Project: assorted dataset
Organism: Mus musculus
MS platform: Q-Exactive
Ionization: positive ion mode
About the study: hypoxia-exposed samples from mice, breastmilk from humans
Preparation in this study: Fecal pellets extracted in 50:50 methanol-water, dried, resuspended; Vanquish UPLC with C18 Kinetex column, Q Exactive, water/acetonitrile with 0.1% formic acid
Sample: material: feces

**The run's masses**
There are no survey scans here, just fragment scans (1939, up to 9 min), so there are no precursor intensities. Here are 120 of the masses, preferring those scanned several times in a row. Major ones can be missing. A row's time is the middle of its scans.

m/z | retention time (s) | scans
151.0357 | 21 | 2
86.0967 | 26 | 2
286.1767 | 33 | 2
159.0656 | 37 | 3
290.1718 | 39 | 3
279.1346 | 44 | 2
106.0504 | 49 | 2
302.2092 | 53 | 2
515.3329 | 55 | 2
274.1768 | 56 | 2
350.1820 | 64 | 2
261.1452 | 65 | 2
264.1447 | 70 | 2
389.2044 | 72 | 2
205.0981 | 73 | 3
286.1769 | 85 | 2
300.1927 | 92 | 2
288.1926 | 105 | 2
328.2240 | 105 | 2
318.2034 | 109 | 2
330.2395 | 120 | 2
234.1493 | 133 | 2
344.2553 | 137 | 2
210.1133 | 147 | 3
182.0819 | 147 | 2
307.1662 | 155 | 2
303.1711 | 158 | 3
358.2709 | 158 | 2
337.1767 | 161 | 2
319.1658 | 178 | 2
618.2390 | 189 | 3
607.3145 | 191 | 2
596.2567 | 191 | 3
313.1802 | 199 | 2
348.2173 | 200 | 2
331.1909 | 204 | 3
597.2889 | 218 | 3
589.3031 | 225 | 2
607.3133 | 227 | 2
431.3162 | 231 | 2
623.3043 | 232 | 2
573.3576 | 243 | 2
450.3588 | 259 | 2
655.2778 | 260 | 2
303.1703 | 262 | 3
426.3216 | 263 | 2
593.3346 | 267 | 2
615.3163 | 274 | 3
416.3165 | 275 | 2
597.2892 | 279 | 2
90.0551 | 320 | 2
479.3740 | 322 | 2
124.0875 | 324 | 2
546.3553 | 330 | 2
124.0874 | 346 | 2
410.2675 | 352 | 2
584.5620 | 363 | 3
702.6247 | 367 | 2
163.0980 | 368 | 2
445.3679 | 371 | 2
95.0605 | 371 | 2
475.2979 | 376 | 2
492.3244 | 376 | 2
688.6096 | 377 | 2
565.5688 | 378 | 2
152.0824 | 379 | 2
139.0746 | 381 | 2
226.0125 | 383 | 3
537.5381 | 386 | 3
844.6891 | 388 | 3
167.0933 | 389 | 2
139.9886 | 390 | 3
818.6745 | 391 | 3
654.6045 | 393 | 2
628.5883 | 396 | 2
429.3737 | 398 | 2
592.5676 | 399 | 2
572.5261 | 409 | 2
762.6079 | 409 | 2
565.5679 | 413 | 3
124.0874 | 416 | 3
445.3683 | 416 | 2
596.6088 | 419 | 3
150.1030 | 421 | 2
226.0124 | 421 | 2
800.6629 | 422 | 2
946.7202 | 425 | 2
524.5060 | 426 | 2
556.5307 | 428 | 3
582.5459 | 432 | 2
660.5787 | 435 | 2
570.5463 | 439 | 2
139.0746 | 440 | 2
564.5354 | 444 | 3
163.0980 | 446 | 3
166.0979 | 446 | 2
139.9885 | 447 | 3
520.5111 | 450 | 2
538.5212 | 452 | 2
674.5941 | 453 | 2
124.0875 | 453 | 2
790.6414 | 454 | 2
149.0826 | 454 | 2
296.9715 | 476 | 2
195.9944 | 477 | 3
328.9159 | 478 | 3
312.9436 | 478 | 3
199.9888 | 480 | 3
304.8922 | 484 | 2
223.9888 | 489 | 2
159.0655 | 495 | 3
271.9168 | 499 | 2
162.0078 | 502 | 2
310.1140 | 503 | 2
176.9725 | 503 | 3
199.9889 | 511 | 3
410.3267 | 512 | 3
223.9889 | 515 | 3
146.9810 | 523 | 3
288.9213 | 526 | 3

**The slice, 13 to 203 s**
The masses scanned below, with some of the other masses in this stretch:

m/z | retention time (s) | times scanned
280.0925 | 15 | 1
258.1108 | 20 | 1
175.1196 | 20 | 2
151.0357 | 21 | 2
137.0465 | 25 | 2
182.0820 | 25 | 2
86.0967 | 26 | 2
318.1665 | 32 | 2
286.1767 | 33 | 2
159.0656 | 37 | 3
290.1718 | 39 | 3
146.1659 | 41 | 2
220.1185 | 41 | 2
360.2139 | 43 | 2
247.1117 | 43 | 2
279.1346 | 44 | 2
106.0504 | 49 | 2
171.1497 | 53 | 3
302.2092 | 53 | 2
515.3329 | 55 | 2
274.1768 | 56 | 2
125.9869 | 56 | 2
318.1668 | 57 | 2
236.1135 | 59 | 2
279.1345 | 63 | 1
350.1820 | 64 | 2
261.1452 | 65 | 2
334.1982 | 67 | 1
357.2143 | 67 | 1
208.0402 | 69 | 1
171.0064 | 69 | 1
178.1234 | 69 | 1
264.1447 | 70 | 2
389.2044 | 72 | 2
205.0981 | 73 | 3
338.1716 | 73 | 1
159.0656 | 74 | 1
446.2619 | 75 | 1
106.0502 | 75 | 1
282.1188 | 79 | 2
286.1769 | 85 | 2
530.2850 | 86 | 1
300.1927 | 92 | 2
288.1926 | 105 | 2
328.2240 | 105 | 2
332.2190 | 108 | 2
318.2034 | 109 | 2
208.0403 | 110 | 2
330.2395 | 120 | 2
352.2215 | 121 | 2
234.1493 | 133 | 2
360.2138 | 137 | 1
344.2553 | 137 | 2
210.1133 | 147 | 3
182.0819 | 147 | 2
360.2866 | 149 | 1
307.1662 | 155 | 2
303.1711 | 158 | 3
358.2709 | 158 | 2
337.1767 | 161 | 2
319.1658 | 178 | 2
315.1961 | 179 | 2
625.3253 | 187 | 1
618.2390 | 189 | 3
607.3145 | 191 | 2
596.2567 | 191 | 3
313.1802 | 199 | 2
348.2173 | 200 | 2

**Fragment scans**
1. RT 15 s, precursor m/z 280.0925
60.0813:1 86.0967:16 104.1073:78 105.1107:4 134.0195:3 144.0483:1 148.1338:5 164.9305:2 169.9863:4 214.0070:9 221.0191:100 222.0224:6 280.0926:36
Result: Best structure, with high confidence: Glycero-3-phosphocholine, C[N+](C)(C)CCOP(=O)([O-])OCC(O)CO (C8H20NO6P, [M+Na]+). Estimated probability 0.97.
Assigned peaks: 86.0967 = C5H12N+ loss of C3H8NaO6P; 104.1073 = C5H14NO+ choline; 148.1338 = C7H18NO2+ loss of CH2NaO4P; 221.0191 = C5H11NaO6P+ (*CCOP(=O)([O-])OCC(O)CO); 280.0926 = precursor
Candidates for C8H20NO6P [M+Na]+, with the chance of each: Glycero-3-phosphocholine, C[N+](C)(C)CCOP(=O)([O-])OCC(O)CO: 97%; other: 3%

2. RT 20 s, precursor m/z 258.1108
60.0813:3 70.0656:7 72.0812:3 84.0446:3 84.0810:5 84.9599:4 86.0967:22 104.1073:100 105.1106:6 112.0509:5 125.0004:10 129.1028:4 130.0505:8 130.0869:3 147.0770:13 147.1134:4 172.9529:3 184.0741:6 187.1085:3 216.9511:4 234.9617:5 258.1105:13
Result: Elutes with scan 1, and the two masses fit one molecule, C8H20NO6P, as [M+Na]+ there and [M+H]+ here. Going by this scan only: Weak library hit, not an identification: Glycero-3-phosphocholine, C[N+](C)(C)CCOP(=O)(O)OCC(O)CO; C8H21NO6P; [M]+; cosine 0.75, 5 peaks. Ranked ion formulas (unconfirmed): C8H21NO6P+ 0.14. Small ions: 147.0770 C5H11N2O3+, 130.0505 C5H8NO3+, 112.0509 C4H6N3O+, 104.1073 C5H14NO+, 86.0967 C5H12N+, 70.0656 C4H8N+. Often a marker: 104.1073 (choline); isomers are possible.

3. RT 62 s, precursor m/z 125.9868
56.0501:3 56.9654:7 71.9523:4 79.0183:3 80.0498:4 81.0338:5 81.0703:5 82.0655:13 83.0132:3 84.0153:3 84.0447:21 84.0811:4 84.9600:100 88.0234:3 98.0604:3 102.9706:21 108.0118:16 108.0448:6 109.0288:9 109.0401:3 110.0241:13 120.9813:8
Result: Reads as calcium adduct ion (CaC3H4NO2+). Estimated probability 0.65.

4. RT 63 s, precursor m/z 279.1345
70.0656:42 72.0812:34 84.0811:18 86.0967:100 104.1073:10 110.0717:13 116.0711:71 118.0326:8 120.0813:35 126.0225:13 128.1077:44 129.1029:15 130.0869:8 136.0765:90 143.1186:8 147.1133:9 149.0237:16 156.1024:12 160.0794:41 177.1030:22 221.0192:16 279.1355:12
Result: [M+H]+ of C14H18N2O4; probably tyrosyl-proline, NC(Cc1ccc(O)cc1)C(=O)N1CCCC1C(=O)O or a near isomer. Estimated probability 0.89.
Assigned peaks: 70.0656 = C4H8N+; 72.0812 = C4H10N+; 84.0811 = C5H10N+ loss of C9H9NO4; 86.0967 = C5H12N+ loss of C9H7NO4; 104.1073 = C5H14NO+ loss of C9H5NO3; 116.0711 = C5H10NO2+ loss of C9H9NO2; 120.0813 = C8H10N+ loss of C6H9NO4; 128.1077 = C7H14NO+ loss of C7H5NO3; 129.1029 = C6H13N2O+ loss of C8H6O3; 130.0869 = C6H12NO2+ loss of C8H7NO2; 136.0765 = C8H10NO+ loss of C6H9NO3; 143.1186 = C7H15N2O+ loss of C7H4O3; 147.1133 = C6H15N2O2+ loss of C8H4O2; 149.0237 = C8H5O3+ loss of C6H14N2O; 156.1024 = C8H14NO2+ loss of C6H5NO2; 177.1030 = C10H13N2O+ loss of C4H6O3; 279.1355 = precursor

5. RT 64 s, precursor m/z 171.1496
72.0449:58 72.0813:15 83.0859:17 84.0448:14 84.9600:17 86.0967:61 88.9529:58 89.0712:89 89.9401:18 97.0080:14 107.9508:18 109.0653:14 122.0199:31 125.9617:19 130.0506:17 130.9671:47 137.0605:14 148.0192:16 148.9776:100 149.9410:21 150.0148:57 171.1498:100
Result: Ion formula probably C9H19N2O+. This scan alone may not settle the call. Much of the strong signal is not assigned to this ion.

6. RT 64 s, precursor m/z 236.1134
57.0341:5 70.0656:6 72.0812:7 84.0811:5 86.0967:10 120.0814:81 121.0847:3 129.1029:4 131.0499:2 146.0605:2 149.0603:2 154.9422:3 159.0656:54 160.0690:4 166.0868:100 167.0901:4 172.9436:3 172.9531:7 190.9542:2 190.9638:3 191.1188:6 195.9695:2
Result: Composition C9H18NO6+; not identified further. Estimated probability 1.00.
Assigned peaks: 57.0341 = C3H5O+ loss of C6H13NO5; 159.0656 = C7H11O4+ loss of C2H7NO2

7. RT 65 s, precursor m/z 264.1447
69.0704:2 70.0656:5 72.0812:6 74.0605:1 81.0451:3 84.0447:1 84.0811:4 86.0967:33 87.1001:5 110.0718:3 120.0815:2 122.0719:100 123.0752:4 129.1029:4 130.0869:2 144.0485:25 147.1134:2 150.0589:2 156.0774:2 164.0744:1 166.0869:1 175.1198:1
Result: Ion formula probably C11H22NO6+. This spectrum alone may not be enough to confirm it.

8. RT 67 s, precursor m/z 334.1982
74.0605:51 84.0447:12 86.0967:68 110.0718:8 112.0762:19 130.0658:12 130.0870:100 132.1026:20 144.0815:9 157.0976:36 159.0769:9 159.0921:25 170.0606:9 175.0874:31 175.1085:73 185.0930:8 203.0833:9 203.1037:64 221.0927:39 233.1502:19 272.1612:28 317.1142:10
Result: Tentatively Thr-Thr-Leu, CC(C)CC(NC(=O)C(NC(=O)C(N)C(C)O)C(C)O)C(=O)O or a related isomer (C14H27N3O6, [M+H]+). Estimated probability 0.51.
Assigned peaks: 74.0605 = C3H8NO+; 84.0447 = C4H6NO+; 86.0967 = C5H12N+; 110.0718 = C5H8N3+; 112.0762 = C6H10NO+; 130.0658 = C9H8N+; 130.0870 = C6H12NO2+; 132.1026 = C6H14NO2+; 144.0815 = C10H10N+; 157.0976 = C7H13N2O2+ loss of C7H15NO4; 159.0769 = C6H11N2O3+ loss of C8H17NO3; 159.0921 = C10H11N2+; 170.0606 = C11H8NO+; 175.0874 = C10H11N2O+; 175.1085 = C7H15N2O3+ loss of C7H13NO3; 185.0930 = C8H13N2O3+ loss of C6H15NO3; 203.1037 = C8H15N2O4+ loss of C6H13NO2; 221.0927 = C11H13N2O3+; 233.1502 = C10H21N2O4+ loss of C4H7NO2; 272.1612 = C12H22N3O4+ loss of C2H6O2
Candidates for C14H27N3O6 [M+H]+, with the chance of each: Thr-Thr-Leu, CC(C)CC(NC(=O)C(NC(=O)C(N)C(C)O)C(C)O)C(=O)O: 19%; Thr-Thr-Ile, CCC(C)C(NC(=O)C(NC(=O)C(N)C(C)O)C(C)O)C(=O)O: 7%; other: 74%

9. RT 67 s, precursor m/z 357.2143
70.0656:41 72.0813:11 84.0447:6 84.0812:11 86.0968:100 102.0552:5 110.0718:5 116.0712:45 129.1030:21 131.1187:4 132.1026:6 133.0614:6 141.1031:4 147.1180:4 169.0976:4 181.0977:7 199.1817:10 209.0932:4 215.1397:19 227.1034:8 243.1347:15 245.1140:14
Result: Tentatively Gln-Leu-Pro, CC(C)CC(NC(=O)C(N)CCC(N)=O)C(=O)N1CCCC1C(=O)O or a related isomer (C16H28N4O5, [M+H]+). Estimated probability 0.50.
Assigned peaks: 70.0656 = C4H8N+; 72.0813 = C4H10N+; 84.0447 = C4H6NO+; 84.0812 = C5H10N+; 86.0968 = C5H12N+; 102.0552 = C4H8NO2+; 110.0718 = C5H8N3+; 116.0712 = C5H10NO2+; 129.1030 = C6H13N2O+; 131.1187 = C6H15N2O+; 132.1026 = C6H14NO2+; 133.0614 = C4H9N2O3+; 141.1031 = C7H13N2O+; 147.1180 = C11H15+; 169.0976 = C8H13N2O2+ loss of C8H16N2O3; 181.0977 = C9H13N2O2+ loss of C7H16N2O3; 199.1817 = C11H23N2O+ loss of C5H6N2O4; 215.1397 = C10H19N2O3+ loss of C6H10N2O2; 227.1034 = C10H15N2O4+ loss of C6H14N2O; 243.1347 = C11H19N2O4+ loss of C5H10N2O; 245.1140 = C10H17N2O5+ loss of C6H12N2

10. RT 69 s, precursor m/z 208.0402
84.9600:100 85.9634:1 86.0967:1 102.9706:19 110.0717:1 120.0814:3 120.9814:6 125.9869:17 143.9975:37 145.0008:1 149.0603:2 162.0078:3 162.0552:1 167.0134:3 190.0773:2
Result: Reads as calcium adduct ion (CaC7H10N3O2+). Estimated probability 0.80.

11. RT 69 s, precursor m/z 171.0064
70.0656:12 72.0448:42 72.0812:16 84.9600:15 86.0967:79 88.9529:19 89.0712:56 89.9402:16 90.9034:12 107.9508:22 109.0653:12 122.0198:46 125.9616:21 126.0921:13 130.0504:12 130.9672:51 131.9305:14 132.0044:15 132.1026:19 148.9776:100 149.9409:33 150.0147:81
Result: Likely inorganic or metal-containing ion. This scan alone may not settle the call. Estimated probability 0.78.

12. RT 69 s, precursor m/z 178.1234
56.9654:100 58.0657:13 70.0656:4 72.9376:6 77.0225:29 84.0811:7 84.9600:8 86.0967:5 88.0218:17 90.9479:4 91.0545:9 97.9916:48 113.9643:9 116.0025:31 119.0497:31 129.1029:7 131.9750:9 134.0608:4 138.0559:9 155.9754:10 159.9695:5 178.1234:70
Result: Ion formula probably C11H16NO+. This spectrum alone may not be enough to confirm it. Much of the strong signal is not assigned to this ion.

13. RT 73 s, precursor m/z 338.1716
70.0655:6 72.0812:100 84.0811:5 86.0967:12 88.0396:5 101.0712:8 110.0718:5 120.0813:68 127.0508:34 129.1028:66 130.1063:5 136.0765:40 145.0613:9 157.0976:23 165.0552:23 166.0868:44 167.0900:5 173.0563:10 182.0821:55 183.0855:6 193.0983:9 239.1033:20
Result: Tentatively Val-Gly-Tyr, CC(C)C(N)C(=O)NCC(=O)NC(Cc1ccc(O)cc1)C(=O)O or a related isomer (C16H23N3O5, [M+H]+). Estimated probability 0.52.
Assigned peaks: 70.0655 = C4H8N+; 72.0812 = C4H10N+; 84.0811 = C5H10N+; 86.0967 = C5H12N+; 88.0396 = C3H6NO2+; 101.0712 = C4H9N2O+; 110.0718 = C5H8N3+; 120.0813 = C8H10N+; 127.0508 = C5H7N2O2+; 129.1028 = C6H13N2O+; 136.0765 = C8H10NO+; 145.0613 = C5H9N2O3+ loss of C11H15NO2; 157.0976 = C7H13N2O2+ loss of C9H11NO3; 165.0552 = C9H9O3+ loss of C7H15N3O2; 166.0868 = C9H12NO2+ loss of C7H12N2O3; 173.0563 = C6H9N2O4+ loss of C10H15NO; 182.0821 = C9H12NO3+ loss of C7H12N2O2; 193.0983 = C10H13N2O2+ loss of C6H11NO3; 239.1033 = C11H15N2O4+ loss of C5H9NO
Candidates for C16H23N3O5 [M+H]+, with the chance of each: Val-Gly-Tyr, CC(C)C(N)C(=O)NCC(=O)NC(Cc1ccc(O)cc1)C(=O)O: 34%; Gly-Val-Tyr, CC(C)C(NC(=O)CN)C(=O)NC(Cc1ccc(O)cc1)C(=O)O: 8%; other: 58%

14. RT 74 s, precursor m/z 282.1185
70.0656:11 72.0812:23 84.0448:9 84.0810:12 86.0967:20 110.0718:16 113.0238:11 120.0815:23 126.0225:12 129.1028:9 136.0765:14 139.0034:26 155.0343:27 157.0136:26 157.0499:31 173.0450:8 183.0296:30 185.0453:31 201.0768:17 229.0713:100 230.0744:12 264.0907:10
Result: Ion formula probably C10H20NO8+. This scan alone may not settle the call. Estimated probability 0.79.
Assigned peaks: 113.0238 = C5H5O3+; 155.0343 = C7H7O4+; 157.0499 = C7H9O4+; 173.0450 = C7H9O5+; 183.0296 = C8H7O5+; 185.0453 = C8H9O5+; 201.0768 = C9H13O5+; 229.0713 = C10H13O6+ loss of 2 H2O + NH3

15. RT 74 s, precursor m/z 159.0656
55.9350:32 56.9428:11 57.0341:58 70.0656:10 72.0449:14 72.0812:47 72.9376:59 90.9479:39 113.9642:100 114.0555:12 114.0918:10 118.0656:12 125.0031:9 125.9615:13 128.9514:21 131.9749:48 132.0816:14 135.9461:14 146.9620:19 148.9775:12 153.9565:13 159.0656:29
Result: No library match. No confident formula. Small ions: 114.0555 C5H8NO2+, 57.0341 C3H5O+.

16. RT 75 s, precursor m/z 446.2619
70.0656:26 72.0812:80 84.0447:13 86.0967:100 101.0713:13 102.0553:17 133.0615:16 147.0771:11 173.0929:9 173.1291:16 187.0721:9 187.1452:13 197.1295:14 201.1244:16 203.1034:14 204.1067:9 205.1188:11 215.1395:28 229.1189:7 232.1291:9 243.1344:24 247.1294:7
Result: Ion formula probably C19H36N5O7+. Estimated probability 0.54.
Assigned peaks: 70.0656 = C4H8N+; 72.0812 = C4H10N+; 84.0447 = C4H6NO+; 86.0967 = C5H12N+; 101.0713 = C4H9N2O+; 102.0553 = C4H8NO2+; 133.0615 = C4H9N2O3+; 147.0771 = C5H11N2O3+; 173.0929 = C7H13N2O3+; 173.1291 = C8H17N2O2+; 187.0721 = C7H11N2O4+; 187.1452 = C9H19N2O2+; 197.1295 = C10H17N2O2+; 201.1244 = C9H17N2O3+; 203.1034 = C8H15N2O4+; 205.1188 = C8H17N2O4+; 215.1395 = C10H19N2O3+; 229.1189 = C10H17N2O4+; 232.1291 = C9H18N3O4+; 243.1344 = C11H19N2O4+; 247.1294 = C10H19N2O5+ loss of C9H17N3O2

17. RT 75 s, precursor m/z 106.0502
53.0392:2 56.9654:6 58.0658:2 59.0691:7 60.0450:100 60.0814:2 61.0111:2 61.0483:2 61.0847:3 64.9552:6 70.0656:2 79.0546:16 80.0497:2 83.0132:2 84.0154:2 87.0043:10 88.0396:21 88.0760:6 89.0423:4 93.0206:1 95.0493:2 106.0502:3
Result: [M+H]+ of C3H7NO3, probably SERINE, NC(CO)C(=O)O. Estimated probability 0.85.
Assigned peaks: 60.0450 = C2H6NO+ loss of CH2O2; 88.0396 = C3H6NO2+ loss of H2O; 106.0502 = precursor
Candidates for C3H7NO3 [M+H]+, with the chance of each: SERINE, NC(CO)C(=O)O: 85%; other: 15%

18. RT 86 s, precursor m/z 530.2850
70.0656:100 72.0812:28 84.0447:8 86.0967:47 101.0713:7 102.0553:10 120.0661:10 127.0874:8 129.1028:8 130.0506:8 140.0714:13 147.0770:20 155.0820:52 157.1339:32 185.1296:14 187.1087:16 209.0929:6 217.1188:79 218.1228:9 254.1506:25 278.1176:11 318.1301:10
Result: C23H40N5O9+; most likely C23H39N5O9 as [M+H]+. No structure assigned. Estimated probability 0.82.
Assigned peaks: 70.0656 = C4H8N+; 72.0812 = C4H10N+; 84.0447 = C4H6NO+; 86.0967 = C5H12N+; 101.0713 = C4H9N2O+; 102.0553 = C4H8NO2+; 120.0661 = C4H10NO3+; 127.0874 = C6H11N2O+; 129.1028 = C6H13N2O+; 130.0506 = C5H8NO3+; 140.0714 = C7H10NO2+; 147.0770 = C5H11N2O3+; 155.0820 = C7H11N2O2+; 157.1339 = C8H17N2O+; 185.1296 = C9H17N2O2+; 187.1087 = C8H15N2O3+; 209.0929 = C10H13N2O3+; 217.1188 = C9H17N2O4+; 254.1506 = C12H20N3O3+; 278.1176 = C18H16NO2+; 318.1301 = C12H20N3O7+

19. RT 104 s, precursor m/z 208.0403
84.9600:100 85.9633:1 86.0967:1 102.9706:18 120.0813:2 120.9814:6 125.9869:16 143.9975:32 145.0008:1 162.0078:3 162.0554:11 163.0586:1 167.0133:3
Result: Reads as calcium adduct ion (CaC7H10N3O2+). Estimated probability 0.80.

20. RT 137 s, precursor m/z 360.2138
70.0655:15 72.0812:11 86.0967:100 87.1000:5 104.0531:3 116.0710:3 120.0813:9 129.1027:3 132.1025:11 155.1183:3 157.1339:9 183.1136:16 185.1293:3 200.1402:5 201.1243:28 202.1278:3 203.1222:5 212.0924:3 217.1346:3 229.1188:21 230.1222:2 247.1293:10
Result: C16H30N3O6+; most likely C16H29N3O6 as [M+H]+. No structure assigned. Estimated probability 0.98.
Assigned peaks: 70.0655 = C4H8N+; 72.0812 = C4H10N+; 86.0967 = C5H12N+; 120.0813 = C8H10N+; 132.1025 = C6H14NO2+; 157.1339 = C8H17N2O+; 183.1136 = C9H15N2O2+ loss of C7H15NO4; 200.1402 = C9H18N3O2+ loss of C7H12O4; 201.1243 = C9H17N2O3+ loss of C7H13NO3; 229.1188 = C10H17N2O4+ loss of C6H13NO2; 247.1293 = C10H19N2O5+ loss of C6H11NO
Candidates for C16H29N3O6 [M+H]+, with the chance of each: Ile-Asp-Ile, CCC(C)C(N)C(=O)NC(CC(=O)O)C(=O)NC(C(=O)O)C(C)CC: 13%; Leu-Asp-Ile, CCC(C)C(NC(=O)C(CC(=O)O)NC(=O)C(N)CC(C)C)C(=O)O: 8%; Ile-Asp-Leu, CCC(C)C(N)C(=O)NC(CC(=O)O)C(=O)NC(CC(C)C)C(=O)O: 6%; Leu-Asp-Leu, CC(C)CC(N)C(=O)NC(CC(=O)O)C(=O)NC(CC(C)C)C(=O)O: 6%; other: 67%

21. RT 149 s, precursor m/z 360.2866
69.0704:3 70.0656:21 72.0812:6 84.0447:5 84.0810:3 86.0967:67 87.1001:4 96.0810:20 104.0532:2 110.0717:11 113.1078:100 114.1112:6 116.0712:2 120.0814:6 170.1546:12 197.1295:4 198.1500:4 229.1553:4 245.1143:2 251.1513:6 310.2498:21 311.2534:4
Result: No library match. Ranked ion formulas (unconfirmed): C18H38N3O4+ 0.54. Under C18H38N3O4+: fragments: 310.2498 C17H32N3O2+, 229.1553 C11H21N2O3+, 198.1500 C11H20NO2+, 197.1295 C10H17N2O2+, 170.1546 C10H20NO+, 120.0814 C8H10N+, 113.1078 C6H13N2+, 110.0717 C5H8N3+, 96.0810 C6H10N+, 86.0967 C5H12N+, 84.0447 C4H6NO+, 72.0812 C4H10N+, 70.0656 C4H8N+.

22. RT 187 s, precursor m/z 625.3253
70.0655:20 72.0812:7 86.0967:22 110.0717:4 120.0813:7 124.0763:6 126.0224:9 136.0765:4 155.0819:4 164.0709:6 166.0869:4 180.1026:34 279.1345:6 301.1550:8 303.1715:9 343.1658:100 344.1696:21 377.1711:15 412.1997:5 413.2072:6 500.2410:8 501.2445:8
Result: Ion formula probably C33H45N4O8+. Estimated probability 0.65.
Assigned peaks: 70.0655 = C4H8N+; 72.0812 = C4H10N+; 86.0967 = C5H12N+; 110.0717 = C5H8N3+; 120.0813 = C8H10N+; 124.0763 = C7H10NO+; 136.0765 = C8H10NO+; 155.0819 = C7H11N2O2+; 164.0709 = C9H10NO2+; 166.0869 = C9H12NO2+; 180.1026 = C10H14NO2+; 279.1345 = C14H19N2O4+; 301.1550 = C17H21N2O3+; 303.1715 = C17H23N2O3+; 343.1658 = C19H23N2O4+; 377.1711 = C19H25N2O6+; 413.2072 = C23H29N2O5+; 500.2410 = C26H34N3O7+ loss of C7H11NO

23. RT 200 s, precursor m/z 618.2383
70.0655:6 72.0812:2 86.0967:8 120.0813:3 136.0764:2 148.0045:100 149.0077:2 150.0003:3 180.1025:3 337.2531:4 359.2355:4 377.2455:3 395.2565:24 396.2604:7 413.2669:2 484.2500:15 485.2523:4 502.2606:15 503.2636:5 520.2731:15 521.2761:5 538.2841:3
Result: Tentatively 3-Sulfocholyltaurine, CC(CCC(=O)NCCS(=O)(=O)O)C1CCC2C3C(O)CC4CC(OS(=O)(=O)O)CCC4(C)C3CC(O)C12C or a related isomer (C26H45NO10S2, [M+Na]+). Estimated probability 0.52.
Assigned peaks: 70.0655 = C4H8N+; 86.0967 = C5H12N+; 148.0045 = C2H7NNaO3S+; 520.2731 = C26H43NNaO6S+ loss of H2O4S
Candidates for C26H45NO10S2 [M+Na]+, with the chance of each: 3-Sulfocholyltaurine, CC(CCC(=O)NCCS(=O)(=O)O)C1CCC2C3C(O)CC4CC(OS(=O)(=O)O)CCC4(C)C3CC(O)C12C: 14%; CC(CCC(=O)NCCS(=O)(=O)O)C1CCC2C3C(OS(=O)(=O)O)CC4CC(O)CCC4(C)C3CC(O)C12C: 9%; CC(CCC(=O)NCCS(=O)(=O)O)C1CCC2C3C(OS(=O)(=O)O)C(O)C4CC(O)CCC4(C)C3CCC12C: 7%; other: 70%

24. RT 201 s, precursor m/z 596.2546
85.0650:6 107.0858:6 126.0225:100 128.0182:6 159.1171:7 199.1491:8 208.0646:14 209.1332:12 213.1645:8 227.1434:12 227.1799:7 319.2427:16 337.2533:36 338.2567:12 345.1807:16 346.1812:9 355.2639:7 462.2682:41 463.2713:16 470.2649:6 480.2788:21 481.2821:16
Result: Appears at about the same time as scan 23, and the two masses fit one molecule, C26H45NO10S2, as [M+Na]+ there and [M+H]+ here. The ion is then C26H46NO10S2+.
Assigned peaks: 85.0650 = C5H9O+; 107.0858 = C8H11+; 126.0225 = C2H8NO3S+; 159.1171 = C12H15+; 199.1491 = C15H19+; 208.0646 = C7H14NO4S+; 209.1332 = C16H17+; 213.1645 = C16H21+; 227.1434 = C16H19O+; 227.1799 = C17H23+; 319.2427 = C24H31+; 337.2533 = C24H33O+; 355.2639 = C24H35O2+; 481.2821 = C26H41O8+
Candidates for C26H45NO10S2 [M+H]+, with the chance of each: 3-Sulfocholyltaurine, CC(CCC(=O)NCCS(=O)(=O)O)C1CCC2C3C(O)CC4CC(OS(=O)(=O)O)CCC4(C)C3CC(O)C12C: 16%; other: 84%

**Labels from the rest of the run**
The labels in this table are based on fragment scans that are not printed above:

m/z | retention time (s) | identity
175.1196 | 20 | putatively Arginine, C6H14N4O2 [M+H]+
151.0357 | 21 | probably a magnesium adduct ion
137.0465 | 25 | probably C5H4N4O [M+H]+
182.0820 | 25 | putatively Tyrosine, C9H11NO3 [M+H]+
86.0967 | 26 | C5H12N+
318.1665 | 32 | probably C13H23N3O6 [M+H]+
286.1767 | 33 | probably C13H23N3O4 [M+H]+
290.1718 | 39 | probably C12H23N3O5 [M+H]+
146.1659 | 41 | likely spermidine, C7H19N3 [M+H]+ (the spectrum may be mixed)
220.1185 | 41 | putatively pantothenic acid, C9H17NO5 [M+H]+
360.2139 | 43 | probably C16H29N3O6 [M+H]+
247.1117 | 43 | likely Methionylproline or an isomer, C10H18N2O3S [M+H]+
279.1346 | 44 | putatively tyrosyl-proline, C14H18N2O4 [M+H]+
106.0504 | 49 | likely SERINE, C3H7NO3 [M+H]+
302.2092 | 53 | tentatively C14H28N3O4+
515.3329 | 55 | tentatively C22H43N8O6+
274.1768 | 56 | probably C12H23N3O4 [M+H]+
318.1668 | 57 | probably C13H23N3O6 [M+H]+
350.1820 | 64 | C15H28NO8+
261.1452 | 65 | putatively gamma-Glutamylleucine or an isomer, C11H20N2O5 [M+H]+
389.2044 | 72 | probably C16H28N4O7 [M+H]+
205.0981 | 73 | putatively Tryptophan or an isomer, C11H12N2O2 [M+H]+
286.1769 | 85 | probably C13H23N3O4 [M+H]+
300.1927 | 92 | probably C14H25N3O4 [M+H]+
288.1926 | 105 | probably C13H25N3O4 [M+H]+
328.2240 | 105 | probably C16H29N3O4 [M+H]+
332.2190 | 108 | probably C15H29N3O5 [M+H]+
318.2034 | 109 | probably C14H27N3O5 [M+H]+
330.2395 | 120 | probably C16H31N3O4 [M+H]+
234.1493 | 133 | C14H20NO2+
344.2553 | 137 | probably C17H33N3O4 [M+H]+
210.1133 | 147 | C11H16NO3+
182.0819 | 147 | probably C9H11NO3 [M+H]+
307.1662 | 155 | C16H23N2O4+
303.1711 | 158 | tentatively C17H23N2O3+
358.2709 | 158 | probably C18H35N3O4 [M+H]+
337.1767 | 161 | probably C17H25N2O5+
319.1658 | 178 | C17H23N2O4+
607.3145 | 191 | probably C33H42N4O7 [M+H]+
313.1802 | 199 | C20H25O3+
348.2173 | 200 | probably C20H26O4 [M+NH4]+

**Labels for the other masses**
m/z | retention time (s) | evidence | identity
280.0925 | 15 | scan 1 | Glycero-3-phosphocholine, C8H20NO6P [M+Na]+
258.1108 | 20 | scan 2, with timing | probably [M+H]+ of the molecule that gives 280.0925 (Glycero-3-phosphocholine)
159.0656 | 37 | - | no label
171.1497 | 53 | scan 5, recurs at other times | tentatively C9H19N2O+ (the spectrum may be mixed) (perhaps background, or a peak's tail)
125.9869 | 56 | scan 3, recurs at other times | probably a calcium adduct ion (perhaps background, or a peak's tail)
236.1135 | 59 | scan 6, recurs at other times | C9H18NO6+ (perhaps background, or a peak's tail)
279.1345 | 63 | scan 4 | likely tyrosyl-proline or an isomer, C14H18N2O4 [M+H]+
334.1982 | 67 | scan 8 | tentatively Thr-Thr-Leu or an isomer, C14H27N3O6 [M+H]+
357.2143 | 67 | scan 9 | tentatively Gln-Leu-Pro or an isomer, C16H28N4O5 [M+H]+
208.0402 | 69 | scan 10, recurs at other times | probably a calcium adduct ion (perhaps background, or a peak's tail)
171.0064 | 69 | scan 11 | probably an inorganic or metal-containing ion
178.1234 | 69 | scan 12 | tentatively C11H16NO+ (the spectrum may be mixed)
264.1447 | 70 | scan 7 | tentatively C11H22NO6+
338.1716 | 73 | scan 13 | tentatively Val-Gly-Tyr or an isomer, C16H23N3O5 [M+H]+
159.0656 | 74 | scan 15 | no label
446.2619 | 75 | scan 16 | tentatively C19H36N5O7+
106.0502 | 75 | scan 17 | likely SERINE, C3H7NO3 [M+H]+
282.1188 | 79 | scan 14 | tentatively C10H20NO8+
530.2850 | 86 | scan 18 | probably C23H39N5O9 [M+H]+
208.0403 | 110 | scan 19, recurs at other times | probably a calcium adduct ion (perhaps background, or a peak's tail)
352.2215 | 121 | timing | probably [M+Na]+ of the molecule that gives 330.2395 (C16H31N3O4)
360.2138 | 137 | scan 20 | probably C16H29N3O6 [M+H]+
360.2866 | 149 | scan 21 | no label
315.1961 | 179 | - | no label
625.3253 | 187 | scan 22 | tentatively C33H45N4O8+
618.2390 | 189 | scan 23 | tentatively 3-Sulfocholyltaurine or an isomer, C26H45NO10S2 [M+Na]+
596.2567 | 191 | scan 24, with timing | probably [M+H]+ of the molecule that gives 618.2390 (tentatively 3-Sulfocholyltaurine or an isomer)

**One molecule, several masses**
- At 15 s, 2 masses probably come from one molecule, Glycero-3-phosphocholine (C8H20NO6P): 280.0925 [M+Na]+ and 258.1108 [M+H]+.
- At 120 s, 2 masses probably come from one molecule, C16H31N3O4: 330.2395 [M+H]+ and 352.2215 [M+Na]+.
- At 189 s, 2 masses probably come from one molecule, tentatively 3-Sulfocholyltaurine or an isomer (C26H45NO10S2): 618.2390 [M+Na]+ and 596.2567 [M+H]+.